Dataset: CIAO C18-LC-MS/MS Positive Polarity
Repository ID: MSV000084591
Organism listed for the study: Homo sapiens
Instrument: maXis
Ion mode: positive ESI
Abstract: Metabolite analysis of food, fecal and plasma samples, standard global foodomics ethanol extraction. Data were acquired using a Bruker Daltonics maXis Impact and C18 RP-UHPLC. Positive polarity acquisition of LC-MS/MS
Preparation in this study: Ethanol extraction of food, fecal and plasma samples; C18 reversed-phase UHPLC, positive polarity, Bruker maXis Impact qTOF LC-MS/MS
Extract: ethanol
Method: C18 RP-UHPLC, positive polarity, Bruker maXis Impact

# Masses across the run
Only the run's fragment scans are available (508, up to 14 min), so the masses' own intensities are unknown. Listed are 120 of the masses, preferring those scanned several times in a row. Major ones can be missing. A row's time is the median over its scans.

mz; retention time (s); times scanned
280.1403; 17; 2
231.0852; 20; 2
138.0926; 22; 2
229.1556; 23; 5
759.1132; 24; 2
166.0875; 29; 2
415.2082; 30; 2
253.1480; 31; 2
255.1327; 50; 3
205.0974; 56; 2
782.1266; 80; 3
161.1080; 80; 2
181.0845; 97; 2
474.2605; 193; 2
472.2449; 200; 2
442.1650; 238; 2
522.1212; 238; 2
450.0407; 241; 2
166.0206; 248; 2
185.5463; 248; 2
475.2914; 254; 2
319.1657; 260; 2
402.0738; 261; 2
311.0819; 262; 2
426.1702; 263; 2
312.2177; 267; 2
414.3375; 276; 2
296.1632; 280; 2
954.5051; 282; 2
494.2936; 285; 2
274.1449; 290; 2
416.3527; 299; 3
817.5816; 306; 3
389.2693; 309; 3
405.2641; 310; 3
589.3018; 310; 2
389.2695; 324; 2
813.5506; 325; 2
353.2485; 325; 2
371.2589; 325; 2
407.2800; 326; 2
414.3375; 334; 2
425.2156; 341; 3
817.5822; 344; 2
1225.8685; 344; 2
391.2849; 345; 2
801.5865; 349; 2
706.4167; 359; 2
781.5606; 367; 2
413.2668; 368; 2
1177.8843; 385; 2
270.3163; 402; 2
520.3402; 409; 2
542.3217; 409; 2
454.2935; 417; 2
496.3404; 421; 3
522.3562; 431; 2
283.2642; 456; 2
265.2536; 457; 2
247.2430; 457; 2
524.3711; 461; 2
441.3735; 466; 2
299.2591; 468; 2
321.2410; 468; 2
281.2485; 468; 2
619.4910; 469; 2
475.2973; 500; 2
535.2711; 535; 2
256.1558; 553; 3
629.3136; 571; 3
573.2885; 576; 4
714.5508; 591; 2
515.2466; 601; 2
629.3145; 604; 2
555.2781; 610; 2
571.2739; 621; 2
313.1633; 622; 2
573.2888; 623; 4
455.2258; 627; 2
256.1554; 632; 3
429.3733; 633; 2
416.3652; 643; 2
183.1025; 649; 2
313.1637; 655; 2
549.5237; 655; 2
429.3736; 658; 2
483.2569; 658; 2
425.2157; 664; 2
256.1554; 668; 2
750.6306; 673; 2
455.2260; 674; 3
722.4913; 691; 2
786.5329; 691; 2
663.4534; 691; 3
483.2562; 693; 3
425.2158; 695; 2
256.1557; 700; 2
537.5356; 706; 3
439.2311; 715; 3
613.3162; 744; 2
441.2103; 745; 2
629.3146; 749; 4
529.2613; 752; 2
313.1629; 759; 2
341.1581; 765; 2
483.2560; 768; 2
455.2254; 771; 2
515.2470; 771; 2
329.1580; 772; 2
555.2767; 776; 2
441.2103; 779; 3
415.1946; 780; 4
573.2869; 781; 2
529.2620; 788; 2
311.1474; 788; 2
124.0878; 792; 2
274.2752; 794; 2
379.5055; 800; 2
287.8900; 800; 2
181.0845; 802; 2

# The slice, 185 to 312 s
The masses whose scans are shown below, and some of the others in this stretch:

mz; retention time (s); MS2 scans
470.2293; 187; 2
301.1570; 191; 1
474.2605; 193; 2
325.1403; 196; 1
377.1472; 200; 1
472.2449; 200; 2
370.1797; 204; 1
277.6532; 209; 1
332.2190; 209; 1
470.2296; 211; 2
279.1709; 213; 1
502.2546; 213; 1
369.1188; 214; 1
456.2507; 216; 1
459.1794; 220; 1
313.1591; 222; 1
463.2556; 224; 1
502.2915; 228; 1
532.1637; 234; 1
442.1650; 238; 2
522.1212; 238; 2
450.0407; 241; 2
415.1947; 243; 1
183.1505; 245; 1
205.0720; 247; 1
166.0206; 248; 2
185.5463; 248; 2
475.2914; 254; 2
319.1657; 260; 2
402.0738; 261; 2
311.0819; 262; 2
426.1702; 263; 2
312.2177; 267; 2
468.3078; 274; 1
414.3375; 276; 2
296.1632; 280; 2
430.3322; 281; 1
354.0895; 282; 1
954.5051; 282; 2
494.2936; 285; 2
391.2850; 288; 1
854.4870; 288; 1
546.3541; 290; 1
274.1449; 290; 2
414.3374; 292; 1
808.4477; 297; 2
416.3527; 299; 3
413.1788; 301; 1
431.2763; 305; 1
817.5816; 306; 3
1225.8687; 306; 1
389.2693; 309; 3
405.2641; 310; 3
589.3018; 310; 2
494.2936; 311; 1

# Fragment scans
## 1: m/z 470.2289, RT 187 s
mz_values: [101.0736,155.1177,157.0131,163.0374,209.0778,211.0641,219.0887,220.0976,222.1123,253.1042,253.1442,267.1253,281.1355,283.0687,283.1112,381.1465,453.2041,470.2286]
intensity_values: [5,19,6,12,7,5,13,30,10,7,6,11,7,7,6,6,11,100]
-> Neutral losses: NH3 to 453.2041.

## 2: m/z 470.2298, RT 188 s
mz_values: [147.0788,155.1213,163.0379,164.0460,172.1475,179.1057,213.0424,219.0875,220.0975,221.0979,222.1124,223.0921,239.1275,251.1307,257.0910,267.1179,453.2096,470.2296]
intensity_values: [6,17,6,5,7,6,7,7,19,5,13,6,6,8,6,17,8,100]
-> Best ion formula, uncertain: C25H32N3O6+. (p = 0.52)

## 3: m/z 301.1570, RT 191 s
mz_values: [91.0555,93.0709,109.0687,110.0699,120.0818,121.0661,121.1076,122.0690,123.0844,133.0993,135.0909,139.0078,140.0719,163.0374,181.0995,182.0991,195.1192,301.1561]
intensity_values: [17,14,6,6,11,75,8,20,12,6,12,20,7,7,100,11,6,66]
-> Best ion formula, uncertain: C17H21N2O3+. This scan alone may not settle the call.

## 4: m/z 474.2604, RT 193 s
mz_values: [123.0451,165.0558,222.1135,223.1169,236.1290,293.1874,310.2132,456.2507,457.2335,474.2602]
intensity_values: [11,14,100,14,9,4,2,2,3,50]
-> Tentative formulas, best first: C25H36N3O6+, score 0.80. Top candidate: [M+H]+ of C25H35N3O6. If C25H36N3O6+: assigned ions: 236.1290 C13H18NO3+, 222.1135 C12H16NO3+, 165.0558 C9H9O3+.

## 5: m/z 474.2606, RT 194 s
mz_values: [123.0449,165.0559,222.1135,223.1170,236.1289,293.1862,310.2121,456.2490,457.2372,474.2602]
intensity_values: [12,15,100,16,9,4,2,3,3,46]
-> Likely Di-dihydrocaffeoyl spermidine, O=C(CCc1ccc(O)c(O)c1)NCCCCNCCCNC(=O)CCc1ccc(O)c(O)c1 (C25H35N3O6, [M+H]+). (p = 0.81). Class: Phenols.
Possible structures for C25H35N3O6 [M+H]+ (probability):
- Di-dihydrocaffeoyl spermidine, O=C(CCc1ccc(O)c(O)c1)NCCCCNCCCNC(=O)CCc1ccc(O)c(O)c1 (81%)
- NCCCCN(CCCNC(=O)CCc1ccc(O)c(O)c1)C(=O)CCc1ccc(O)c(O)c1 (6%)
- NCCCNCCCCN(C(=O)CCc1ccc(O)c(O)c1)C(=O)CCc1ccc(O)c(O)c1 (3%)
- NCCCN(CCCCNC(=O)CCc1ccc(O)c(O)c1)C(=O)CCc1ccc(O)c(O)c1 (3%)
- none of these (7%)

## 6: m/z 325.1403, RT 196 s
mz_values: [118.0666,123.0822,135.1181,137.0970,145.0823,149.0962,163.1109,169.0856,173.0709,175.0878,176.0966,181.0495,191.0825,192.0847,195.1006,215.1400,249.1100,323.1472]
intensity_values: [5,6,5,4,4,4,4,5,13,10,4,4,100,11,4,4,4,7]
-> Best ion formula, uncertain: C15H21N2O6+. This scan alone may not settle the call. (p = 0.86).
Possible structures for C15H20N2O6 [M+H]+ (probability):
- Quinoxalinedione + 2Methyl +, Cc1cc2[nH]c(=O)c(=O)n(CC(O)C(O)C(O)CO)c2cc1C (29%)
- Cc1cc2[nH]c(=O)c(=O)n(C(O)C(O)C(O)CCO)c2cc1C (in silico) (5%)
- none of these (66%)

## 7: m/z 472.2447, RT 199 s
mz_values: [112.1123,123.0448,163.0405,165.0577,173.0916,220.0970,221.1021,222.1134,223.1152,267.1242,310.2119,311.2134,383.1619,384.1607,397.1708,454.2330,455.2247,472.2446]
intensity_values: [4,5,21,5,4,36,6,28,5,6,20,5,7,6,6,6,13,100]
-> Fragments with one fitting formula: 112.1123 C7H14N+.

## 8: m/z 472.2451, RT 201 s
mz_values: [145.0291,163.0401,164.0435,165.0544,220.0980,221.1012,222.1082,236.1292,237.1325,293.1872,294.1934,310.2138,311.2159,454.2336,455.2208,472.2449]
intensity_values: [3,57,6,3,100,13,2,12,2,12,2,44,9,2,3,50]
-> Tentatively O=C(C=Cc1ccc(O)c(O)c1)NCCCNCCCCNC(=O)CCc1ccc(O)c(O)c1 (C25H33N3O6, [M+H]+). (p = 0.64). Class: Phenols.
Possible structures for C25H33N3O6 [M+H]+ (probability):
- O=C(C=Cc1ccc(O)c(O)c1)NCCCNCCCCNC(=O)CCc1ccc(O)c(O)c1 (64%)
- none of these (36%)

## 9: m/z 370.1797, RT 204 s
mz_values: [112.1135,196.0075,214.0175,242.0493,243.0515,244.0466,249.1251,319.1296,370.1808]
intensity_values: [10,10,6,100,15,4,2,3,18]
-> Fragment formulas: 242.0493 C10H12NO4S+, 112.1135 C7H14N+. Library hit: Amisulpride; C17H27N3O4S; [M+H]+; CCN1CCCC1CNC(=O)c1cc(S(=O)(=O)CC)c(N)cc1OC. Regioisomers cannot be ruled out by MS2.

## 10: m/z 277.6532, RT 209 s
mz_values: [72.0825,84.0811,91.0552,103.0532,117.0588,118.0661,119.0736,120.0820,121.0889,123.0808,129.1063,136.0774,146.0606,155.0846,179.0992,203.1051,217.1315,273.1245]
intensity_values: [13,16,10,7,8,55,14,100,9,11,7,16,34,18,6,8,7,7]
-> Unknown.

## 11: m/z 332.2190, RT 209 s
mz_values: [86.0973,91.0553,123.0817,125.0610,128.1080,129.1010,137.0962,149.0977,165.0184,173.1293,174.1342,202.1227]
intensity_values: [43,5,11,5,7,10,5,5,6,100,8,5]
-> C15H30N3O5+; most likely C15H29N3O5 as [M+H]+. No structure assigned. (p = 0.93). Class: Carboxylic acids and derivatives.
Possible structures for C15H29N3O5 [M+H]+ (probability):
- Ser-Ile-Ile, CCC(C)C(NC(=O)C(NC(=O)C(N)CO)C(C)CC)C(=O)O (16%)
- Ser-Ile-Leu, CCC(C)C(NC(=O)C(N)CO)C(=O)NC(CC(C)C)C(=O)O (10%)
- Ser-Leu-Leu, CC(C)CC(NC(=O)C(CC(C)C)NC(=O)C(N)CO)C(=O)O (4%)
- Ser-Leu-Ile, CCC(C)C(NC(=O)C(CC(C)C)NC(=O)C(N)CO)C(=O)O (4%)
- none of these (66%)

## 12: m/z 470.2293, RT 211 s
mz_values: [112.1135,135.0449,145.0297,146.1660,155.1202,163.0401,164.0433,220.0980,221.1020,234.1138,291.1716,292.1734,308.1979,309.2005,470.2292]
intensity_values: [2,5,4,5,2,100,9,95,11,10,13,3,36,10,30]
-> Neutral losses: C9H6O3 (a caffeoyl unit) to 308.1979. Marker ions: 163.0401 caffeoyl acylium. C25H31N3O6, seen as [M+H]+. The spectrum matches Di-caffeoyl-spermidine, O=C(C=Cc1ccc(O)c(O)c1)NCCCCNCCCNC(=O)C=Cc1ccc(O)c(O)c1 (MSI level 2).

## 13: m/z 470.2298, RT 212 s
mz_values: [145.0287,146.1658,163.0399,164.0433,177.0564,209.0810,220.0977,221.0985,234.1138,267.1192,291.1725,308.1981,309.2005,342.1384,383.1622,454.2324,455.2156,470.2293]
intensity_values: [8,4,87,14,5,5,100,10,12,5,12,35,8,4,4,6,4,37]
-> Tentatively NCCCN(CCCCNC(=O)C=Cc1ccc(O)c(O)c1)C(=O)C=Cc1ccc(O)c(O)c1 or a related isomer (C25H31N3O6, [M+H]+). (p = 0.52)

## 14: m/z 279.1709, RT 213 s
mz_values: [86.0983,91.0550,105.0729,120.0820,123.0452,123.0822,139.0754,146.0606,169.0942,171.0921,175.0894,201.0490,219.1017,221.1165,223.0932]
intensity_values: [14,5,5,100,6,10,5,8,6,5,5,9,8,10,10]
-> C15H23N2O3+; most likely C15H22N2O3 as [M+H]+. No structure assigned. (p = 0.97) Class: Carboxylic acids and derivatives.

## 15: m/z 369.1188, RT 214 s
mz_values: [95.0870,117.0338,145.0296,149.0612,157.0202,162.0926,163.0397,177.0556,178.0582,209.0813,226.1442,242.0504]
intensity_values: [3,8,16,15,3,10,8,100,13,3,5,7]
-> [M+H]+ of C17H20O9: 3-O-Feruloylquinic acid, COc1cc(C=CC(=O)OC2CC(O)(C(=O)O)CC(O)C2O)ccc1O, or an isomer much like it. (p = 0.93). Class: Organooxygen compounds.
Possible structures for C17H20O9 [M+H]+ (probability):
- 3-O-Feruloylquinic acid, COc1cc(C=CC(=O)OC2CC(O)(C(=O)O)CC(O)C2O)ccc1O (33%)
- COc1ccc(C=CC(=O)OC2CC(O)(C(=O)O)CC(O)C2O)cc1O (8%)
- 4-Feruloylquinic acid, COc1cc(C=CC(=O)OC2C(O)CC(O)(C(=O)O)CC2O)ccc1O (4%)
- none of these (55%)

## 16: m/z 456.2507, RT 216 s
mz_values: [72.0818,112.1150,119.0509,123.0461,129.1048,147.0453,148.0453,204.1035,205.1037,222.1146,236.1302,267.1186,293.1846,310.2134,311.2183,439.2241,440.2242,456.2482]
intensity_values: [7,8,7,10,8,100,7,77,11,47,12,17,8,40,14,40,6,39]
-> Peaks explained: 439.2241 C25H31N2O5+, 310.2134 C16H28N3O3+, 236.1302 C13H18NO3+, 222.1146 C12H16NO3+, 204.1035 C12H14NO2+, 147.0453 C9H7O2+. Composition C25H34N3O5+; not identified further. (p = 1.00) Class: Cinnamic acids and derivatives.

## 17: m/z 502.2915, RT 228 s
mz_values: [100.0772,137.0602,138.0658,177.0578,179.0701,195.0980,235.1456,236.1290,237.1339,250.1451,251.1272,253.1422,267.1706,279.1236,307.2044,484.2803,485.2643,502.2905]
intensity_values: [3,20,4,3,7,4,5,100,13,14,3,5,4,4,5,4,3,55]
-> Tentative formulas, best first: C27H40N3O6+, score 0.79. Top candidate: [M+H]+ of C27H39N3O6. If C27H40N3O6+: assigned ions: 250.1451 C14H20NO3+, 236.1290 C13H18NO3+.

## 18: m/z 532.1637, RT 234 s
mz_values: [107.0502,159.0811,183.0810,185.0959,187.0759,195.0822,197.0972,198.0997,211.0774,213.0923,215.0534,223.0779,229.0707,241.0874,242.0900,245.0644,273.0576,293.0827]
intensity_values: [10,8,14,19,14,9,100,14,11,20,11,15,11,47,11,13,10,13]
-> Best ion formula, uncertain: C26H30NO9S+. (p = 0.66)

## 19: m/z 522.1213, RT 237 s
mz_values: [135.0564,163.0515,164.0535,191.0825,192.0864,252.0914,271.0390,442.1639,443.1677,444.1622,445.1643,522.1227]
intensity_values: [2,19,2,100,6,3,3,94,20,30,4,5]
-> C22H25ClN5O6S+; most likely C22H24ClN5O6S as [M+H]+. No structure assigned.

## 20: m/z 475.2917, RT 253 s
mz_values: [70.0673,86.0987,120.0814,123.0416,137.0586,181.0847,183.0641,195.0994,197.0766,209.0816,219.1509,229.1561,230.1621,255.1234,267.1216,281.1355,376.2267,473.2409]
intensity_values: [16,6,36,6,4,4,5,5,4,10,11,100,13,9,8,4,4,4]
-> C25H39N4O5+; most likely C25H38N4O5 as [M+H]+. No structure assigned. (p = 0.93).
Possible structures for C25H38N4O5 [M+H]+ (probability):
- CCC(C)C(NC(=O)C1CCCN1C(=O)C(Cc1ccccc1)NC(=O)C(N)C(C)C)C(=O)O (in silico) (12%)
- CC(C)CC(NC(=O)C1CCCN1C(=O)C(Cc1ccccc1)NC(=O)C(N)C(C)C)C(=O)O (in silico) (5%)
- none of these (83%)

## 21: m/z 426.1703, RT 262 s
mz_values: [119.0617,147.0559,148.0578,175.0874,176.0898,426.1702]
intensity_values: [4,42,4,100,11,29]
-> Assigned product ions: 175.0874 C10H11N2O+, 147.0559 C8H7N2O+, 119.0617 C7H7N2+. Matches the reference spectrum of Domperidone. Formula C22H24ClN5O2, ion [M+H]+, structure O=c1[nH]c2ccccc2n1CCCN1CCC(n2c(=O)[nH]c3cc(Cl)ccc32)CC1. Stereochemistry is not determined. Class: Organoheterocyclic compounds / Benzimidazoles.

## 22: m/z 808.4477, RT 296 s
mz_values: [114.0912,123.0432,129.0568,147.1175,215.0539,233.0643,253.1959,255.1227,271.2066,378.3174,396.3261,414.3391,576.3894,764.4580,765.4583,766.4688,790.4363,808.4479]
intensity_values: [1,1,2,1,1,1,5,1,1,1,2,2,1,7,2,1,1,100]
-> Fragments with one fitting formula: 147.1175 C11H15+.

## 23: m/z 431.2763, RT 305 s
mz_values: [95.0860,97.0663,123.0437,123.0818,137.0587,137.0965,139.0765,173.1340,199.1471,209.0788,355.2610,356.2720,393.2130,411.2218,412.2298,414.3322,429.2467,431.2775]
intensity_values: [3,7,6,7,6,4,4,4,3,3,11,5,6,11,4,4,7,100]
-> Fragments with one fitting formula: 173.1340 C13H17+, 95.0860 C7H11+.

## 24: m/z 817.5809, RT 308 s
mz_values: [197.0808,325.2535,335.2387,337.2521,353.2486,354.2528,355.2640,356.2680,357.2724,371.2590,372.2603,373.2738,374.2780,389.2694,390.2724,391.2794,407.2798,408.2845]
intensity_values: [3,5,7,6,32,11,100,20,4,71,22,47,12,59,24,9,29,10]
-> Composition C48H81O10+; not identified further.

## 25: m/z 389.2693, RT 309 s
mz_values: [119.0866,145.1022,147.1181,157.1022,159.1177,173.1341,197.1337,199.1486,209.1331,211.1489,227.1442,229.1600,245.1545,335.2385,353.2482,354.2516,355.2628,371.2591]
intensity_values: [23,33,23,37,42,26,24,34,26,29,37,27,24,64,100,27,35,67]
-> Composition C24H37O4+; not identified further. (p = 1.00)

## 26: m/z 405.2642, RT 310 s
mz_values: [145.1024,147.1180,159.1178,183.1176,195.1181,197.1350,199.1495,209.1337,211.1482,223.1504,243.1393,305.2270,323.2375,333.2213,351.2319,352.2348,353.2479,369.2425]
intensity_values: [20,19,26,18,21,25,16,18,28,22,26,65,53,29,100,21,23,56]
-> Composition C24H37O5+; not identified further. This scan alone may not settle the call.

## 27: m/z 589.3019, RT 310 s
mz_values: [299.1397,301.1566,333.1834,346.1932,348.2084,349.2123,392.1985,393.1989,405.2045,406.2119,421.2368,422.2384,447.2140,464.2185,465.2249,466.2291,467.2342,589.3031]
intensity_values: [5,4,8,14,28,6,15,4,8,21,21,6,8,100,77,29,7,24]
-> C33H41N4O6+; most likely C33H40N4O6 as [M+H]+. No structure assigned.

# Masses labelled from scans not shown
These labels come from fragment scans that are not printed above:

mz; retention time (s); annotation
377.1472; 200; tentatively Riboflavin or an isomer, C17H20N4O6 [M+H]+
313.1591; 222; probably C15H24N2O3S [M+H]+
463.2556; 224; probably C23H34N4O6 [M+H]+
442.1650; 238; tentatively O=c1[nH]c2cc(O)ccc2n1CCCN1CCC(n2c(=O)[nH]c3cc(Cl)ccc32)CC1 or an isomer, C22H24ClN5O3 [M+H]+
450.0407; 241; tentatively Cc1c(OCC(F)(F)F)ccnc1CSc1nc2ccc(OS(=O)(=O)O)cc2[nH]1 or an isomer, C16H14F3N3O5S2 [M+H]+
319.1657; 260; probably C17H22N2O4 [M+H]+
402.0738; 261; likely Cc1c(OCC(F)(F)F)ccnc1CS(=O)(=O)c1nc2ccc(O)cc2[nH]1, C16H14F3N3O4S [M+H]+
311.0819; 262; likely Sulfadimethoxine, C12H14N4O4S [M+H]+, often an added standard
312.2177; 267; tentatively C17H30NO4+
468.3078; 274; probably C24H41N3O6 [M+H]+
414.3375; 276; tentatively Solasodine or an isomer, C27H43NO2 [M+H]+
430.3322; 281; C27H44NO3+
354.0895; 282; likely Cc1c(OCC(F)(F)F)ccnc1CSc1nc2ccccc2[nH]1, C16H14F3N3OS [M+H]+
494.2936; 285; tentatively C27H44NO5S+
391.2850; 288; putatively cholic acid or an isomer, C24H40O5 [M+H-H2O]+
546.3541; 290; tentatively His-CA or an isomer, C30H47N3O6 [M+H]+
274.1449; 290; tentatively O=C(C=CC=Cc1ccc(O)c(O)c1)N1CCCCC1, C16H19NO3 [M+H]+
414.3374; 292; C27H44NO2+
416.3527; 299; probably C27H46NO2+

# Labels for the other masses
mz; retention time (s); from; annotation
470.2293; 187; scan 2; tentatively C25H32N3O6+
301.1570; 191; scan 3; tentatively C17H21N2O3+
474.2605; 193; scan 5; likely Di-dihydrocaffeoyl spermidine, C25H35N3O6 [M+H]+
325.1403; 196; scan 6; tentatively C15H21N2O6+
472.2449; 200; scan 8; tentatively O=C(C=Cc1ccc(O)c(O)c1)NCCCNCCCCNC(=O)CCc1ccc(O)c(O)c1, C25H33N3O6 [M+H]+
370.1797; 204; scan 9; putatively Amisulpride, C17H27N3O4S [M+H]+
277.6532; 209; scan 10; unknown
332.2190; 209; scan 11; probably C15H29N3O5 [M+H]+
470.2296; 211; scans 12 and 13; putatively Di-caffeoyl-spermidine, C25H31N3O6 [M+H]+
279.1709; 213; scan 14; probably C15H22N2O3 [M+H]+
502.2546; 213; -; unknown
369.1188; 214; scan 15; 3-O-Feruloylquinic acid or an isomer, C17H20O9 [M+H]+
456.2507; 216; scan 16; C25H34N3O5+
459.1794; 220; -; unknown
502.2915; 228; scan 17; unknown
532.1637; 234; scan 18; tentatively C26H30NO9S+
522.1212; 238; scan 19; probably C22H24ClN5O6S [M+H]+
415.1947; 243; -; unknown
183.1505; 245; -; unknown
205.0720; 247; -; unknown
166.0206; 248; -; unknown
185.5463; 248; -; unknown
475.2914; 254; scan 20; probably C25H38N4O5 [M+H]+
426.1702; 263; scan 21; putatively Domperidone, C22H24ClN5O2 [M+H]+
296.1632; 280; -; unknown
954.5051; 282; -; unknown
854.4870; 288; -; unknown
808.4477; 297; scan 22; unknown
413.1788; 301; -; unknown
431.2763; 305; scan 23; unknown
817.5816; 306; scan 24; probably C48H81O10+
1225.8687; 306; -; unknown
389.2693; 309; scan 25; C24H37O4+
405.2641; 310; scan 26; probably C24H37O5+
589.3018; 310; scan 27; probably C33H40N4O6 [M+H]+
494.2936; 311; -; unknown